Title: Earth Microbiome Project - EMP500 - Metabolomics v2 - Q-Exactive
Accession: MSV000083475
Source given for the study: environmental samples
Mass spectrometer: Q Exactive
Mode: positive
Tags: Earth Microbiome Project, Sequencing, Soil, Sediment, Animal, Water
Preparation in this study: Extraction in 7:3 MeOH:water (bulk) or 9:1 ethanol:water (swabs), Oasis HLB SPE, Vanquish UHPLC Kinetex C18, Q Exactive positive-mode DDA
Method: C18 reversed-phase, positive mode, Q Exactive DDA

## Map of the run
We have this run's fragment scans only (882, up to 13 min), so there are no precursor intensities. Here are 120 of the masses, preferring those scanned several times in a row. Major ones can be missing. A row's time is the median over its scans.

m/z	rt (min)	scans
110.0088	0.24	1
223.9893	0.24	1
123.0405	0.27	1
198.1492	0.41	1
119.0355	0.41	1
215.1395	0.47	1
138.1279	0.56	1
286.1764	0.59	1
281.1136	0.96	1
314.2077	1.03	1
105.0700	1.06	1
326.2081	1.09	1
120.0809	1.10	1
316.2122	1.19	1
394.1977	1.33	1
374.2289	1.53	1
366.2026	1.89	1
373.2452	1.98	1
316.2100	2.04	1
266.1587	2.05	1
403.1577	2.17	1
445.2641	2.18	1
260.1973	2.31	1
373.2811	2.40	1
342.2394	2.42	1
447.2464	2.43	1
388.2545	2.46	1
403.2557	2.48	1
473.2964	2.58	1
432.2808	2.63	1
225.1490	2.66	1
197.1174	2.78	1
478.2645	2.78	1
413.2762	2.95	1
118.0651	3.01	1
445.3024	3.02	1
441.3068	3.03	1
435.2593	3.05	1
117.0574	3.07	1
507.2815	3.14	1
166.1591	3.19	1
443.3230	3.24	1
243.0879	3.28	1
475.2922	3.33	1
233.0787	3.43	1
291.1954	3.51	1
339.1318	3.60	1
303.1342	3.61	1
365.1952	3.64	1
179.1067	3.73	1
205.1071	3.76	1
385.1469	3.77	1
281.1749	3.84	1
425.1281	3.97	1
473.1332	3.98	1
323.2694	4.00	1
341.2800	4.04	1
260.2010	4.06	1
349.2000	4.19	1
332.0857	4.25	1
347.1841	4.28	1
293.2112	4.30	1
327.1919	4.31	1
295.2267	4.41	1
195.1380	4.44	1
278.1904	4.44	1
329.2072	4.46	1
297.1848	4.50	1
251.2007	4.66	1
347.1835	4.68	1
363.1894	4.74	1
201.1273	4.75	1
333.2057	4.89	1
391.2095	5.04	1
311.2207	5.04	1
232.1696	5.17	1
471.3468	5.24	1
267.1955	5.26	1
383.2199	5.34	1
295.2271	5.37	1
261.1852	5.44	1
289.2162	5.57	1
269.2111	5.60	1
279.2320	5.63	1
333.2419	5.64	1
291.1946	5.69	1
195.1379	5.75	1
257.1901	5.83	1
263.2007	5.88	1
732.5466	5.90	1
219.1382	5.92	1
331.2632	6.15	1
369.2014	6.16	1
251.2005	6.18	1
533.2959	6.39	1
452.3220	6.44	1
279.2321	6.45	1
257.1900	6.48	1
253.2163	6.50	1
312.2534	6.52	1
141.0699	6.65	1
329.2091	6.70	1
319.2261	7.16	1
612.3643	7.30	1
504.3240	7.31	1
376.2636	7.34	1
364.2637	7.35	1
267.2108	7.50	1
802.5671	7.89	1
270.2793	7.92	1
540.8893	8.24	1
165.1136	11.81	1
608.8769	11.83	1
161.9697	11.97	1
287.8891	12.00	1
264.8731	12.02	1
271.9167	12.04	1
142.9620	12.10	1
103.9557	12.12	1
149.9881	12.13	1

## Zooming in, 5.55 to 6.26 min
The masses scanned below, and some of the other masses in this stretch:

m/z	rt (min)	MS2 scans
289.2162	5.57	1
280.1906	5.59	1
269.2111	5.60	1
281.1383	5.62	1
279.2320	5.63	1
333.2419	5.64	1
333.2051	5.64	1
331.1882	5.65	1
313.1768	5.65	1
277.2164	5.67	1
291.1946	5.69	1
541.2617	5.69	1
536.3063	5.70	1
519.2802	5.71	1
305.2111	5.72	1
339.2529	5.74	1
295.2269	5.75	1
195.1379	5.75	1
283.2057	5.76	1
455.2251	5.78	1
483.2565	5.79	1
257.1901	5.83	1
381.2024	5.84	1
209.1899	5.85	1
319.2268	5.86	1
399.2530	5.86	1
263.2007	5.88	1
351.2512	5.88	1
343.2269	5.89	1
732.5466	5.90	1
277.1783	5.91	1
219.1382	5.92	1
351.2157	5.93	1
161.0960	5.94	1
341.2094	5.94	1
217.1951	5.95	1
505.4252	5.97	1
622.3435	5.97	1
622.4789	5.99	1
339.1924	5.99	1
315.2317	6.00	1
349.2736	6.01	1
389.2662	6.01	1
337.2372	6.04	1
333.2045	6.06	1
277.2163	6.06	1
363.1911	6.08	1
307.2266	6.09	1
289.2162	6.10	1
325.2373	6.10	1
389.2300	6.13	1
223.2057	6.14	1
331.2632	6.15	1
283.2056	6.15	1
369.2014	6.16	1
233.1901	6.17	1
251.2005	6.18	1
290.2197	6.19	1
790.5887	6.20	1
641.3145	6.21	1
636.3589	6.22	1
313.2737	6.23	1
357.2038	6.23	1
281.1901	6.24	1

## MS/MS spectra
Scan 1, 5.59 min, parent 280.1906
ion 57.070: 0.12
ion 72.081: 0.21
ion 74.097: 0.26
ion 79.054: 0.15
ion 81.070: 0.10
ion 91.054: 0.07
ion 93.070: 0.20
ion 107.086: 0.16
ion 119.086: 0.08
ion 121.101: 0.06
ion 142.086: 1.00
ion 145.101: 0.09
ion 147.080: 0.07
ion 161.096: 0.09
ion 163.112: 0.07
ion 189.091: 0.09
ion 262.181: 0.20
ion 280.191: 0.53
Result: Composition C16H26NO3+; not identified further.
Peaks: m/z 57.070 C4H9+; m/z 72.081 C4H10N+; m/z 74.097 C4H12N+; m/z 79.054 C6H7+; m/z 81.070 C6H9+ (loss of C10H17NO3); m/z 91.054 C7H7+ (loss of C9H19NO3); m/z 93.070 C7H9+ (loss of C9H17NO3); m/z 107.086 C8H11+ (loss of C8H15NO3); m/z 119.086 C9H11+ (loss of C7H15NO3); m/z 121.101 C9H13+ (loss of C7H13NO3); m/z 142.086 C7H12NO2+ (loss of C9H14O); m/z 145.101 C11H13+ (loss of C5H13NO3); m/z 147.080 C10H11O+ (loss of C6H15NO2); m/z 161.096 C11H13O+ (loss of C5H13NO2); m/z 163.112 C11H15O+ (loss of C5H11NO2); m/z 262.181 C16H24NO2+ (loss of H2O); m/z 280.191 C16H26NO3+ precursor

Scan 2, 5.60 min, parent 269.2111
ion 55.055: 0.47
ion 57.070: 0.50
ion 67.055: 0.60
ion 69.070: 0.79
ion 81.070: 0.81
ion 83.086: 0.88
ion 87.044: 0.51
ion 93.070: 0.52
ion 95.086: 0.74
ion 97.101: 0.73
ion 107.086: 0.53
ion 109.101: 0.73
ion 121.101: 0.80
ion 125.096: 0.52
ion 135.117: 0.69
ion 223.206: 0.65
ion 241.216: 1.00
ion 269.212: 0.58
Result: Level 3: related to FA 16:1, with +O -H2 (+13.9793 Da). So [M+H]+ of C16H28O3. Suggests CH2 oxidized to a carbonyl. The link is tentative.
Peaks: m/z 55.055 C4H7+; m/z 57.070 C4H9+; m/z 67.055 C5H7+; m/z 69.070 C5H9+; m/z 81.070 C6H9+ (loss of C10H20O3); m/z 83.086 C6H11+ (loss of C10H18O3); m/z 87.044 C4H7O2+ (loss of C12H22O); m/z 93.070 C7H9+ (loss of C9H20O3); m/z 95.086 C7H11+ (loss of C9H18O3); m/z 97.101 C7H13+ (loss of C9H16O3); m/z 107.086 C8H11+ (loss of C8H18O3); m/z 109.101 C8H13+ (loss of C8H16O3); m/z 121.101 C9H13+ (loss of C7H16O3); m/z 125.096 C8H13O+ (loss of C8H16O2); m/z 135.117 C10H15+ (loss of C6H14O3); m/z 269.212 C16H29O3+ precursor

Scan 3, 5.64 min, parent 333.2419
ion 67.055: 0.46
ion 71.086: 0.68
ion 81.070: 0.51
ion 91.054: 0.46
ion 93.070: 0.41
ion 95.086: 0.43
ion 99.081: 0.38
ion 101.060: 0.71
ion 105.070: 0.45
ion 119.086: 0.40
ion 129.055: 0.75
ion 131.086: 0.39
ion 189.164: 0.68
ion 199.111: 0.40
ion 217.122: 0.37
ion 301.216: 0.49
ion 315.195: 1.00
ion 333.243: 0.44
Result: Ion formula probably C21H33O3+.
Peaks: m/z 67.055 C5H7+; m/z 71.086 C5H11+; m/z 81.070 C6H9+; m/z 91.054 C7H7+; m/z 93.070 C7H9+; m/z 95.086 C7H11+; m/z 99.081 C6H11O+; m/z 101.060 C5H9O2+; m/z 105.070 C8H9+; m/z 119.086 C9H11+; m/z 129.055 C6H9O3+; m/z 131.086 C10H11+; m/z 189.164 C14H21+ (loss of C7H12O3); m/z 217.122 C14H17O2+ (loss of C7H16O); m/z 301.216 C20H29O2+ (loss of CH4O); m/z 333.243 C21H33O3+ precursor

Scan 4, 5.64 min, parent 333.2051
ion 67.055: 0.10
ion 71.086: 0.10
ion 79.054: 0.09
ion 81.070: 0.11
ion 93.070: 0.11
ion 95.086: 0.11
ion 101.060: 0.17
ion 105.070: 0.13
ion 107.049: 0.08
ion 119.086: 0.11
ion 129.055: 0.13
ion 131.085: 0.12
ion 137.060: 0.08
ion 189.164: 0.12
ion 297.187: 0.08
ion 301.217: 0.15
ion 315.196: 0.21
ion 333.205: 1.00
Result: Composition C20H29O4+; not identified further. This scan alone may not settle the call.
Structure candidates, most likely first: CCCCCC(=O)C=CC1C=CC(=O)C1CC=CCCCC(=O)O as [M+H]+: 0.16; 15-dehydro-prostaglandin I2, CCCCCC(=O)C=CC1C(O)CC2OC(=CCCCC(=O)O)CC21 as [M+H-H2O]+: 0.14; none of these: 0.70
Peaks: m/z 67.055 C5H7+; m/z 71.086 C5H11+; m/z 79.054 C6H7+; m/z 81.070 C6H9+; m/z 93.070 C7H9+; m/z 95.086 C7H11+; m/z 101.060 C5H9O2+; m/z 105.070 C8H9+; m/z 107.049 C7H7O+; m/z 119.086 C9H11+; m/z 129.055 C6H9O3+; m/z 131.085 C10H11+; m/z 137.060 C8H9O2+ (loss of C12H20O2); m/z 189.164 C14H21+ (loss of C6H8O4); m/z 315.196 C20H27O3+ (loss of H2O); m/z 333.205 C20H29O4+ precursor

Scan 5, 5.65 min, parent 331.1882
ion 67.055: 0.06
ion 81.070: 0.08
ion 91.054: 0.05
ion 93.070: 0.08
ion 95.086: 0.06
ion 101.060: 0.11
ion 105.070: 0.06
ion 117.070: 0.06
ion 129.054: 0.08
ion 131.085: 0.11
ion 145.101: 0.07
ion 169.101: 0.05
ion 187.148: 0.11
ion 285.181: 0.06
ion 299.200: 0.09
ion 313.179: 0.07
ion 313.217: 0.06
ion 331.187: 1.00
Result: Composition C18H28NaO4+; not identified further. Another ion of the same compound would help confirm this.
Peaks: m/z 67.055 C5H7+; m/z 81.070 C6H9+; m/z 91.054 C7H7+; m/z 93.070 C7H9+; m/z 95.086 C7H11+; m/z 101.060 C5H9O2+; m/z 105.070 C8H9+; m/z 117.070 C9H9+; m/z 129.054 C6H9O3+; m/z 131.085 C10H11+; m/z 145.101 C11H13+ (loss of C7H15NaO4); m/z 169.101 C13H13+; m/z 187.148 C14H19+ (loss of C4H9NaO4); m/z 331.187 C18H28NaO4+ precursor

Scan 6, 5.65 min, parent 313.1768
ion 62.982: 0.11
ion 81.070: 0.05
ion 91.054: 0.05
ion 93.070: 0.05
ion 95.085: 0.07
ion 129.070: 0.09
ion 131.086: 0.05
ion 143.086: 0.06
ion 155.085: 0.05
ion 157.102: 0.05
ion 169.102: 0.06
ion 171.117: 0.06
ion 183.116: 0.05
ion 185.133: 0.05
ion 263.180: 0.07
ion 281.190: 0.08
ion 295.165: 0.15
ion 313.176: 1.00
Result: Ion formula probably C18H26NaO3+. Another ion of the same compound would help confirm this.
Peaks: m/z 81.070 C6H9+; m/z 91.054 C7H7+; m/z 93.070 C7H9+; m/z 95.085 C7H11+; m/z 129.070 C10H9+ (loss of C8H17NaO3); m/z 131.086 C10H11+ (loss of C8H15NaO3); m/z 143.086 C11H11+ (loss of C7H15NaO3); m/z 155.085 C12H11+; m/z 157.102 C12H13+ (loss of C6H13NaO3); m/z 169.102 C13H13+; m/z 171.117 C13H15+ (loss of C5H11NaO3); m/z 183.116 C14H15+; m/z 185.133 C14H17+ (loss of C4H9NaO3); m/z 313.176 C18H26NaO3+ precursor

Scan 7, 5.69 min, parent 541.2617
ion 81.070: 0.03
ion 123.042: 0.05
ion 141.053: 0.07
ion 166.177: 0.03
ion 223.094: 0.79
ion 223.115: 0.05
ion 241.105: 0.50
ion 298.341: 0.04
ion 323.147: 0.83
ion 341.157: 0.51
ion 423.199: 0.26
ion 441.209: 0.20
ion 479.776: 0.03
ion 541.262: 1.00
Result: Ion C25H42NaO11+, likely [M+Na]+ of C25H42O11; structure open.
Peaks: m/z 123.042 C5H8NaO2+; m/z 141.053 C5H10NaO3+; m/z 223.094 C10H16NaO4+; m/z 241.105 C10H18NaO5+; m/z 323.147 C15H24NaO6+; m/z 341.157 C15H26NaO7+; m/z 423.199 C20H32NaO8+ (loss of C5H10O3); m/z 441.209 C20H34NaO9+ (loss of C5H8O2); m/z 541.262 C25H42NaO11+ precursor

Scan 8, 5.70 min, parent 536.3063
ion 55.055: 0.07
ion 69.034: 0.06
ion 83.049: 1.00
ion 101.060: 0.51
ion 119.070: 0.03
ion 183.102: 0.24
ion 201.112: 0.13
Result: Appears at about the same time as scan 7, and together they fit one molecule, C25H42O11, as [M+Na]+ there and [M+NH4]+ here. So this ion is probably C25H46NO11+.
Peaks: m/z 55.055 C4H7+; m/z 69.034 C4H5O+; m/z 83.049 C5H7O+; m/z 101.060 C5H9O2+; m/z 183.102 C10H15O3+; m/z 201.112 C10H17O4+

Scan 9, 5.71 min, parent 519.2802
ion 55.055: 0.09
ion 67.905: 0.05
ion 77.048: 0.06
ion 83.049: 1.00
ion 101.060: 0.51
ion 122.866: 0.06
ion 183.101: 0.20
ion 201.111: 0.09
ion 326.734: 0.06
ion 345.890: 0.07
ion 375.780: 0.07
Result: Appears at about the same time as scan 7, and the two masses fit one molecule, C25H42O11, as [M+Na]+ there and [M+H]+ here. That would make the ion C25H43O11+.
Peaks: m/z 55.055 C4H7+; m/z 83.049 C5H7O+; m/z 101.060 C5H9O2+; m/z 183.101 C10H15O3+; m/z 201.111 C10H17O4+

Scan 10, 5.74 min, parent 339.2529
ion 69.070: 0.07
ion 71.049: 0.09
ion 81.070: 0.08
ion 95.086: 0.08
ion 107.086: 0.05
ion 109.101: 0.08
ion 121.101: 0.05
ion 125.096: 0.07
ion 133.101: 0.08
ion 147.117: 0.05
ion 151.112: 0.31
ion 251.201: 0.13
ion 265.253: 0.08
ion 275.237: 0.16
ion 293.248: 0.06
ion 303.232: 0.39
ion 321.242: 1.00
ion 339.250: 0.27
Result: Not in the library, but it fragments like FA 18:2;O offset by +42.0106 = +C2H2O. So [M+H]+ of C20H34O4. Treat the relationship as a lead only.
Peaks: m/z 81.070 C6H9+; m/z 95.086 C7H11+; m/z 107.086 C8H11+; m/z 109.101 C8H13+; m/z 121.101 C9H13+; m/z 125.096 C8H13O+; m/z 133.101 C10H13+; m/z 147.117 C11H15+ (loss of C9H20O4); m/z 151.112 C10H15O+ (loss of C10H20O3); m/z 275.237 C19H31O+ (loss of CH2O2 + H2O); m/z 293.248 C19H33O2+ (loss of CH2O2); m/z 303.232 C20H31O2+ (loss of 2 H2O); m/z 321.242 C20H33O3+ (loss of H2O); m/z 339.250 C20H35O4+ precursor

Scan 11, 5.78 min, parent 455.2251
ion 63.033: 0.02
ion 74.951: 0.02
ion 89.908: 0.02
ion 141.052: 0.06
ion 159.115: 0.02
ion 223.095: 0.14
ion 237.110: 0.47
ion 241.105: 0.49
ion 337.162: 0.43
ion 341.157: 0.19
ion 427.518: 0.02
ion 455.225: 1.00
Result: Ion C21H36NaO9+, likely [M+Na]+ of C21H36O9; structure open.
Peaks: m/z 141.052 C5H10NaO3+; m/z 223.095 C10H16NaO4+; m/z 237.110 C11H18NaO4+; m/z 241.105 C10H18NaO5+; m/z 337.162 C16H26NaO6+ (loss of C5H10O3); m/z 341.157 C15H26NaO7+ (loss of C6H10O2); m/z 455.225 C21H36NaO9+ precursor

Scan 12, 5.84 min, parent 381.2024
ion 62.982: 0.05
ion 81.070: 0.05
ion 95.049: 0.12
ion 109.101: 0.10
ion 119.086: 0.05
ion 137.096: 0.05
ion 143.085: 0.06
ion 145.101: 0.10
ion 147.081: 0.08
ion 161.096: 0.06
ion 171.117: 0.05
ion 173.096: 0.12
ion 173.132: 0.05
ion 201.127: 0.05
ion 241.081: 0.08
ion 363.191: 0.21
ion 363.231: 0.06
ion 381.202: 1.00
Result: Ion formula probably C19H29N2O6+.
Peaks: m/z 81.070 C6H9+; m/z 95.049 C6H7O+; m/z 109.101 C8H13+; m/z 119.086 C9H11+; m/z 137.096 C9H13O+; m/z 143.085 C11H11+; m/z 145.101 C11H13+; m/z 147.081 C10H11O+; m/z 161.096 C11H13O+; m/z 171.117 C13H15+; m/z 173.096 C12H13O+; m/z 173.132 C13H17+; m/z 201.127 C14H17O+ (loss of C5H12N2O5); m/z 363.191 C19H27N2O5+ (loss of H2O); m/z 381.202 C19H29N2O6+ precursor

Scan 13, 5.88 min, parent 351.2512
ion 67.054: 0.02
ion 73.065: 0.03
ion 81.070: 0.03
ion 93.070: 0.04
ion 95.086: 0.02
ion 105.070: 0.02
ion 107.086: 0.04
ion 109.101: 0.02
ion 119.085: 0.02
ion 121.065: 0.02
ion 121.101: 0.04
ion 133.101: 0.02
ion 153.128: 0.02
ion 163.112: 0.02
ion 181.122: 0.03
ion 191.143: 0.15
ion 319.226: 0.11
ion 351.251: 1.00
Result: Low-mass fragments fit 163.112 C11H15O+, 153.128 C10H17O+, 133.101 C10H13+, 121.101 C9H13+, 121.065 C8H9O+, 119.085 C9H11+, 109.101 C8H13+, 107.086 C8H11+, 105.070 C8H9+, 95.086 C7H11+, 93.070 C7H9+, 81.070 C6H9+, 73.065 C4H9O+, 67.054 C5H7+.

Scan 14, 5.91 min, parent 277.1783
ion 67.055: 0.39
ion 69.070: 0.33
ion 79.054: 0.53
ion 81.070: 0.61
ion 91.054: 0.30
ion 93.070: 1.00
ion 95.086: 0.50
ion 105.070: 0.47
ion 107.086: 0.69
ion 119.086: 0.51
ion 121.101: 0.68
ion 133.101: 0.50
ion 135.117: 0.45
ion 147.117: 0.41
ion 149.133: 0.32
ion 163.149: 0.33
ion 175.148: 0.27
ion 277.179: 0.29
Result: Ion formula probably C15H26NaO3+.
Peaks: m/z 67.055 C5H7+; m/z 69.070 C5H9+; m/z 79.054 C6H7+ (loss of C9H19NaO3); m/z 81.070 C6H9+ (loss of C9H17NaO3); m/z 91.054 C7H7+; m/z 93.070 C7H9+ (loss of C8H17NaO3); m/z 95.086 C7H11+ (loss of C8H15NaO3); m/z 105.070 C8H9+; m/z 107.086 C8H11+ (loss of C7H15NaO3); m/z 119.086 C9H11+; m/z 121.101 C9H13+ (loss of C6H13NaO3); m/z 133.101 C10H13+; m/z 135.117 C10H15+ (loss of C5H11NaO3); m/z 147.117 C11H15+; m/z 149.133 C11H17+ (loss of C4H9NaO3); m/z 163.149 C12H19+ (loss of C3H7NaO3); m/z 175.148 C13H19+; m/z 277.179 C15H26NaO3+ precursor

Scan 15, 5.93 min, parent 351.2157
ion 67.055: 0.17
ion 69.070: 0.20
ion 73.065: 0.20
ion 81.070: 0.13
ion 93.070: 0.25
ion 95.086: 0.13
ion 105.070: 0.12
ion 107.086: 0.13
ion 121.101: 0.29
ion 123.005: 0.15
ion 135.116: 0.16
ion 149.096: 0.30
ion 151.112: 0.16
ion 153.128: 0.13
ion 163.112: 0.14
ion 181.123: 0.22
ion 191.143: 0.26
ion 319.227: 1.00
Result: Ion C20H31O5+, likely [M+H]+ of C20H30O5; structure open.
Peaks: m/z 67.055 C5H7+; m/z 69.070 C5H9+; m/z 73.065 C4H9O+; m/z 81.070 C6H9+; m/z 93.070 C7H9+; m/z 95.086 C7H11+; m/z 105.070 C8H9+; m/z 107.086 C8H11+; m/z 121.101 C9H13+; m/z 135.116 C10H15+; m/z 149.096 C10H13O+; m/z 151.112 C10H15O+; m/z 153.128 C10H17O+ (loss of C10H14O4); m/z 163.112 C11H15O+ (loss of C9H16O4); m/z 181.123 C11H17O2+ (loss of C9H14O3); m/z 191.143 C13H19O+ (loss of C7H12O4)

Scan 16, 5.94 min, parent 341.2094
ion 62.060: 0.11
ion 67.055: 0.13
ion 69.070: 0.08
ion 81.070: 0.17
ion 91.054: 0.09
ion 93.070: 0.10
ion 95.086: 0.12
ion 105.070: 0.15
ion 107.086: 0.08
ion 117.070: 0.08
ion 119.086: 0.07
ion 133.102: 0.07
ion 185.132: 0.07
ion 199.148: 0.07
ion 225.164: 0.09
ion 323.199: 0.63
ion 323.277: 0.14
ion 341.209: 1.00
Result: Ion formula probably C20H30NaO3+.
Peaks: m/z 67.055 C5H7+; m/z 69.070 C5H9+; m/z 81.070 C6H9+; m/z 91.054 C7H7+; m/z 93.070 C7H9+; m/z 95.086 C7H11+; m/z 105.070 C8H9+; m/z 107.086 C8H11+; m/z 117.070 C9H9+; m/z 119.086 C9H11+; m/z 133.102 C10H13+; m/z 185.132 C14H17+ (loss of C6H13NaO3); m/z 199.148 C15H19+ (loss of C5H11NaO3); m/z 225.164 C17H21+; m/z 323.199 C20H28NaO2+ (loss of H2O); m/z 341.209 C20H30NaO3+ precursor

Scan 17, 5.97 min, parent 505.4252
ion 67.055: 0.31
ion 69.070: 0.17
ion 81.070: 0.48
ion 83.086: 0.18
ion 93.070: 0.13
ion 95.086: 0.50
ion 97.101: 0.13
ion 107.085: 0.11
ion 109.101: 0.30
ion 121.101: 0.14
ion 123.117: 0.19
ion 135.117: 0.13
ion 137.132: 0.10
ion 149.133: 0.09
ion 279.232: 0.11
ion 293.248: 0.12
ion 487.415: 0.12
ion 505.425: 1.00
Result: Composition C32H57O4+; not identified further.
Peaks: m/z 67.055 C5H7+; m/z 69.070 C5H9+; m/z 81.070 C6H9+; m/z 83.086 C6H11+; m/z 93.070 C7H9+; m/z 95.086 C7H11+; m/z 97.101 C7H13+; m/z 107.085 C8H11+; m/z 109.101 C8H13+; m/z 121.101 C9H13+; m/z 123.117 C9H15+; m/z 135.117 C10H15+; m/z 137.132 C10H17+; m/z 149.133 C11H17+; m/z 279.232 C18H31O2+; m/z 293.248 C19H33O2+; m/z 487.415 C32H55O3+ (loss of H2O); m/z 505.425 C32H57O4+ precursor

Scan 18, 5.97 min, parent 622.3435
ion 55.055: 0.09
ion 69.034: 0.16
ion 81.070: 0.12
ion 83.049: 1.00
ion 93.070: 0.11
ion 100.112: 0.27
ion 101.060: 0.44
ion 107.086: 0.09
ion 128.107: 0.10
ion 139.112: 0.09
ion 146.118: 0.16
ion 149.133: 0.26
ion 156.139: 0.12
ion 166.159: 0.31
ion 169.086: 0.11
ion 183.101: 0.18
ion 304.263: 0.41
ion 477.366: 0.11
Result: Ion formula probably C29H52NO13+.
Peaks: m/z 55.055 C4H7+; m/z 69.034 C4H5O+; m/z 81.070 C6H9+; m/z 83.049 C5H7O+; m/z 93.070 C7H9+; m/z 101.060 C5H9O2+; m/z 107.086 C8H11+; m/z 139.112 C9H15O+; m/z 149.133 C11H17+; m/z 156.139 C9H18NO+; m/z 166.159 C11H20N+; m/z 169.086 C9H13O3+; m/z 183.101 C10H15O3+; m/z 304.263 C20H34NO+

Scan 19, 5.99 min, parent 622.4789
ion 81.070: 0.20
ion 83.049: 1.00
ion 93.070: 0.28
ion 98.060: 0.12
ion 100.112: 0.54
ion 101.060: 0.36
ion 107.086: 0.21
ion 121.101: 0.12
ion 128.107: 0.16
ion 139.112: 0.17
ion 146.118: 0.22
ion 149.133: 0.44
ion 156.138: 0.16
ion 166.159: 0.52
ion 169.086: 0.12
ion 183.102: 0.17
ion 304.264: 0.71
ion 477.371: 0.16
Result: Low-mass fragments fit 166.159 C11H20N+, 156.138 C9H18NO+, 149.133 C11H17+, 146.118 C7H16NO2+, 139.112 C9H15O+, 128.107 C7H14NO+, 121.101 C9H13+, 107.086 C8H11+, 101.060 C5H9O2+, 100.112 C6H14N+, 98.060 C5H8NO+, 93.070 C7H9+, 83.049 C5H7O+, 81.070 C6H9+. Tentative formulas, best first: C35H64N3O6+ 0.35.

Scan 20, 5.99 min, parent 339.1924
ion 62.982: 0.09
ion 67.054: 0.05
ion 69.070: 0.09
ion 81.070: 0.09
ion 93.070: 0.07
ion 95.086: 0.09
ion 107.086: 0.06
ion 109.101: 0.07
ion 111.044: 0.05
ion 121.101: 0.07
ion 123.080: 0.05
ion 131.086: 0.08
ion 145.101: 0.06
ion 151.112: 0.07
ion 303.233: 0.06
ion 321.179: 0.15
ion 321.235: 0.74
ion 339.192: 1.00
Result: Ion formula probably C20H28NaO3+. This scan alone may not settle the call.

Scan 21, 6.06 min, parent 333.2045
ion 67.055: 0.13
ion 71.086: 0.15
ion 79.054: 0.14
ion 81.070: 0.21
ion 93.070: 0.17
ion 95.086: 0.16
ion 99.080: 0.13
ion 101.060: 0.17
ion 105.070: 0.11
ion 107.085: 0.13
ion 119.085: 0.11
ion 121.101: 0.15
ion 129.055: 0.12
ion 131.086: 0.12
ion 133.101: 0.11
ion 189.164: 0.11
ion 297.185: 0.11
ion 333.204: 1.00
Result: Ion formula probably C18H30NaO4+. Another ion of the same compound would help confirm this.
Peaks: m/z 67.055 C5H7+; m/z 71.086 C5H11+; m/z 79.054 C6H7+; m/z 81.070 C6H9+; m/z 93.070 C7H9+; m/z 95.086 C7H11+; m/z 99.080 C6H11O+; m/z 101.060 C5H9O2+; m/z 105.070 C8H9+; m/z 107.085 C8H11+; m/z 119.085 C9H11+; m/z 121.101 C9H13+; m/z 129.055 C6H9O3+; m/z 131.086 C10H11+; m/z 133.101 C10H13+; m/z 189.164 C14H21+ (loss of C4H9NaO4); m/z 333.204 C18H30NaO4+ precursor

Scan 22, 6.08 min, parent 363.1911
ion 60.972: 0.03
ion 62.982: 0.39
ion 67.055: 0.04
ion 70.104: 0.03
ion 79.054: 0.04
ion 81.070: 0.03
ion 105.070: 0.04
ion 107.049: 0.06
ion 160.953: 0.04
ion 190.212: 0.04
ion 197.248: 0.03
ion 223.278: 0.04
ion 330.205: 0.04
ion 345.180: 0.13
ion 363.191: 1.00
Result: Mass differences fit H2O to 345.180. Low-mass fragments fit 107.049 C7H7O+, 105.070 C8H9+, 81.070 C6H9+, 79.054 C6H7+, 67.055 C5H7+.

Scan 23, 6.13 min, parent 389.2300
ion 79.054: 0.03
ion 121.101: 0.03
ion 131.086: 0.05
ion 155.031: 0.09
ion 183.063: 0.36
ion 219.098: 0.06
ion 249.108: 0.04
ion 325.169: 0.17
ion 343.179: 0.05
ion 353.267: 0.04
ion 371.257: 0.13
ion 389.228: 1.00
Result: Ion C21H34NaO5+, likely [M+Na]+ of C21H34O5; structure open.
Structure candidates for C21H34O5 [M+Na]+, most likely first: CC12CCC(O)CC1CCC1C2C(O)CC2(C)C1CCC2(O)C(=O)CO: 0.17; none of these: 0.83
Peaks: m/z 79.054 C6H7+; m/z 121.101 C9H13+; m/z 131.086 C10H11+; m/z 155.031 C5H8NaO4+; m/z 183.063 C7H12NaO4+; m/z 389.228 C21H34NaO5+ precursor

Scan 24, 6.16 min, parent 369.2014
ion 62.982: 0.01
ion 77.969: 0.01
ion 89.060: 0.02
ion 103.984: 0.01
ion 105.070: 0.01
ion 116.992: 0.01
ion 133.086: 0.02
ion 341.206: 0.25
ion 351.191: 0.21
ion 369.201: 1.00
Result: Mass differences fit H2O to 351.191, CO to 341.206. Tentative formulas, best first: C18H29N2O6+ 0.85. The first would be C18H28N2O6 as [M+H]+. Assuming C18H29N2O6+: assigned ions: 351.191 C18H27N2O5+, 341.206 C17H29N2O5+, 133.086 C6H13O3+, 105.070 C8H9+, 89.060 C4H9O2+.

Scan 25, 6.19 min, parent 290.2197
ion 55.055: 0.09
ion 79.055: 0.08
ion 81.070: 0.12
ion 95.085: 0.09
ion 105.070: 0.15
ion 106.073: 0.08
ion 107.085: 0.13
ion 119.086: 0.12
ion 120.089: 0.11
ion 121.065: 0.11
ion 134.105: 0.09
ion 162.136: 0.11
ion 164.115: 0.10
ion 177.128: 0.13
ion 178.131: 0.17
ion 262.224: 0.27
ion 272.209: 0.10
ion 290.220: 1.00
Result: Composition C19H29O2+; not identified further. What was isolated is the M+1 isotope of that ion.

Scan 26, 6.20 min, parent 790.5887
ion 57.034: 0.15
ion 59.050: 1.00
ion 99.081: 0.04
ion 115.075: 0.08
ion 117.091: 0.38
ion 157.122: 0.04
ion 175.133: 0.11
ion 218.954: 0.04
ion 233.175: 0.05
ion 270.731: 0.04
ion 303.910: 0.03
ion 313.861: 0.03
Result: [M+NH4]+ of C39H80O14, probably CC(O)COC(C)COC(C)COC(C)COC(C)COC(C)COC(C)COC(C)COC(C)COC(C)COC(C)COC(C)COC(C)CO.
Structure candidates for C39H80O14 [M+NH4]+, most likely first: CC(O)COC(C)COC(C)COC(C)COC(C)COC(C)COC(C)COC(C)COC(C)COC(C)COC(C)COC(C)COC(C)CO: 0.77; none of these: 0.23
Peaks: m/z 57.034 C3H5O+; m/z 59.050 C3H7O+; m/z 115.075 C6H11O2+; m/z 117.091 C6H13O2+; m/z 175.133 C9H19O3+; m/z 233.175 C12H25O4+

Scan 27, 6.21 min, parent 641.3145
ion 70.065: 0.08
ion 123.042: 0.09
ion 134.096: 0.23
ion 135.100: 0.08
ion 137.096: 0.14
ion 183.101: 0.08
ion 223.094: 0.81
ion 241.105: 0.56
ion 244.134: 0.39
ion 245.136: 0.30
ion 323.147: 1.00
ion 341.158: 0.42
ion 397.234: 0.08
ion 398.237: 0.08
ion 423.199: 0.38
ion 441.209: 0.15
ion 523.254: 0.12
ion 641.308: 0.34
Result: Ion C30H50NaO13+, likely [M+Na]+ of C30H50O13; structure open.
Peaks: m/z 123.042 C5H8NaO2+; m/z 137.096 C9H13O+; m/z 183.101 C10H15O3+; m/z 223.094 C10H16NaO4+; m/z 241.105 C10H18NaO5+; m/z 245.136 C10H22NaO5+; m/z 323.147 C15H24NaO6+; m/z 341.158 C15H26NaO7+; m/z 397.234 C23H34NaO4+; m/z 423.199 C20H32NaO8+; m/z 441.209 C20H34NaO9+; m/z 523.254 C27H39O10+; m/z 641.308 C30H50NaO13+ precursor

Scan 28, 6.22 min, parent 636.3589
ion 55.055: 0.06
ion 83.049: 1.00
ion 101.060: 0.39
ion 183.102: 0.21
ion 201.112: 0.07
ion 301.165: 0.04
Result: Elutes with scan 27, and together they fit one molecule, C30H50O13, as [M+Na]+ there and [M+NH4]+ here. The ion is then C30H54NO13+.
Peaks: m/z 55.055 C4H7+; m/z 83.049 C5H7O+; m/z 101.060 C5H9O2+; m/z 183.102 C10H15O3+; m/z 201.112 C10H17O4+

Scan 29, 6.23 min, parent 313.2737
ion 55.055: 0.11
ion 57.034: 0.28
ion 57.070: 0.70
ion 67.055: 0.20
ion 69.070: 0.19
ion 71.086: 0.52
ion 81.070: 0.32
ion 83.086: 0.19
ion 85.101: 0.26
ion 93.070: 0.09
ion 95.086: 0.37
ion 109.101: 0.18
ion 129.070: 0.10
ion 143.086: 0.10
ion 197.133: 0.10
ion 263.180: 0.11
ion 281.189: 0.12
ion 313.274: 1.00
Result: Likely the lipid MG 16:0 (C19H38O4, [M+H-H2O]+).
Peaks: m/z 55.055 C4H7+; m/z 57.034 C3H5O+; m/z 57.070 C4H9+; m/z 67.055 C5H7+; m/z 69.070 C5H9+; m/z 71.086 C5H11+; m/z 81.070 C6H9+; m/z 83.086 C6H11+; m/z 85.101 C6H13+; m/z 93.070 C7H9+; m/z 95.086 C7H11+; m/z 109.101 C8H13+; m/z 313.274 C19H37O3+ precursor

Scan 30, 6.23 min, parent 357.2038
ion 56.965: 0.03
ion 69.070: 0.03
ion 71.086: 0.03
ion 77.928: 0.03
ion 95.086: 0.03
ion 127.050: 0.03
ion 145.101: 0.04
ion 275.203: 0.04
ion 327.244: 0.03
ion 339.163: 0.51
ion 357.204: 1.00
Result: Ion formula probably C20H30NaO4+. Another ion of the same compound would help confirm this.

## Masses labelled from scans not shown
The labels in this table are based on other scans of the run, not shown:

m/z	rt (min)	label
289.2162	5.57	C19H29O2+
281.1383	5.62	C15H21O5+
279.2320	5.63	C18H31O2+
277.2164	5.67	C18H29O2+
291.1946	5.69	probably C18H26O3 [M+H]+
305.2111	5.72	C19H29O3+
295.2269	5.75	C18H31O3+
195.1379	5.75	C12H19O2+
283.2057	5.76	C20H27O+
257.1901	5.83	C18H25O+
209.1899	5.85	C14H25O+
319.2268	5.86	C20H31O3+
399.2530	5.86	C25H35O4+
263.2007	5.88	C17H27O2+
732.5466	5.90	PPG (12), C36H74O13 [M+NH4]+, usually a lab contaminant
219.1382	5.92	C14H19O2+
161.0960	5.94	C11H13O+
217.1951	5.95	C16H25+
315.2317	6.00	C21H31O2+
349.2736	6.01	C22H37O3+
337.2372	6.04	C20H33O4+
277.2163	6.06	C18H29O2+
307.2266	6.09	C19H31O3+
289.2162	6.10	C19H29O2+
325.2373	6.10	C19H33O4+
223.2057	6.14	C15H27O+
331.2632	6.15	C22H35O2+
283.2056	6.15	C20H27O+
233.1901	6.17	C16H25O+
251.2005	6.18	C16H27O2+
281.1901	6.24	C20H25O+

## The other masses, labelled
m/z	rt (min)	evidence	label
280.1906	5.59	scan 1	C16H26NO3+
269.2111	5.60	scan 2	probably C16H28O3 [M+H]+
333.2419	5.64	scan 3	tentatively C21H33O3+
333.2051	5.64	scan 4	probably C20H29O4+
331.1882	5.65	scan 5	probably C18H28NaO4+
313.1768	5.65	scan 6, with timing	probably [M+Na]+ of the molecule that gives 291.1946 (C18H26O3)
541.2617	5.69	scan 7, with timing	probably [M+Na]+ of the molecule that gives 536.3063 (C25H42O11)
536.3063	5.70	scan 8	probably C25H42O11 [M+NH4]+
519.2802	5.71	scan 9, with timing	probably [M+H]+ of the molecule that gives 536.3063 (C25H42O11)
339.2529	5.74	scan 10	probably C20H34O4 [M+H]+
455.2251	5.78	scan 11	probably C21H36O9 [M+Na]+
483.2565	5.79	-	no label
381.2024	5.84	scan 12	tentatively C19H29N2O6+
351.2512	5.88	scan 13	no label
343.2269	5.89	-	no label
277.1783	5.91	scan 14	tentatively C15H26NaO3+
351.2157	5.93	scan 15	probably C20H30O5 [M+H]+
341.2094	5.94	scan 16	tentatively C20H30NaO3+
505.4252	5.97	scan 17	C32H57O4+
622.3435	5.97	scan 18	tentatively C29H52NO13+
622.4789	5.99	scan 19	no label
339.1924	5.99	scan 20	tentatively C20H28NaO3+
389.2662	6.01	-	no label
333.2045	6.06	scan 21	tentatively C18H30NaO4+
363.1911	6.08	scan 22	no label
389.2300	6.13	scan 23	probably C21H34O5 [M+Na]+
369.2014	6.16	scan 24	no label
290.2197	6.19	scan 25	perhaps an isotope peak of C19H29O2+
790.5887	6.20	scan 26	likely CC(O)COC(C)COC(C)COC(C)COC(C)COC(C)COC(C)COC(C)COC(C)COC(C)COC(C)COC(C)COC(C)CO, C39H80O14 [M+NH4]+, usually a lab contaminant
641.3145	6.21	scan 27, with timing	probably [M+Na]+ of the molecule that gives 636.3589 (C30H50O13)
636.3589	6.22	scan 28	probably C30H50O13 [M+NH4]+
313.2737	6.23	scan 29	likely MG 16:0, C19H38O4 [M+H-H2O]+
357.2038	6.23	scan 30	tentatively C20H30NaO4+

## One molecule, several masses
- At 5.69 min, 2 masses probably come from one molecule, C18H26O3: 291.1946 [M+H]+ and 313.1768 [M+Na]+.
- At 5.70 min, 3 masses probably come from one molecule, C25H42O11: 536.3063 [M+NH4]+, 519.2802 [M+H]+ and 541.2617 [M+Na]+.
- At 6.22 min, 2 masses probably come from one molecule, C30H50O13: 636.3589 [M+NH4]+ and 641.3145 [M+Na]+.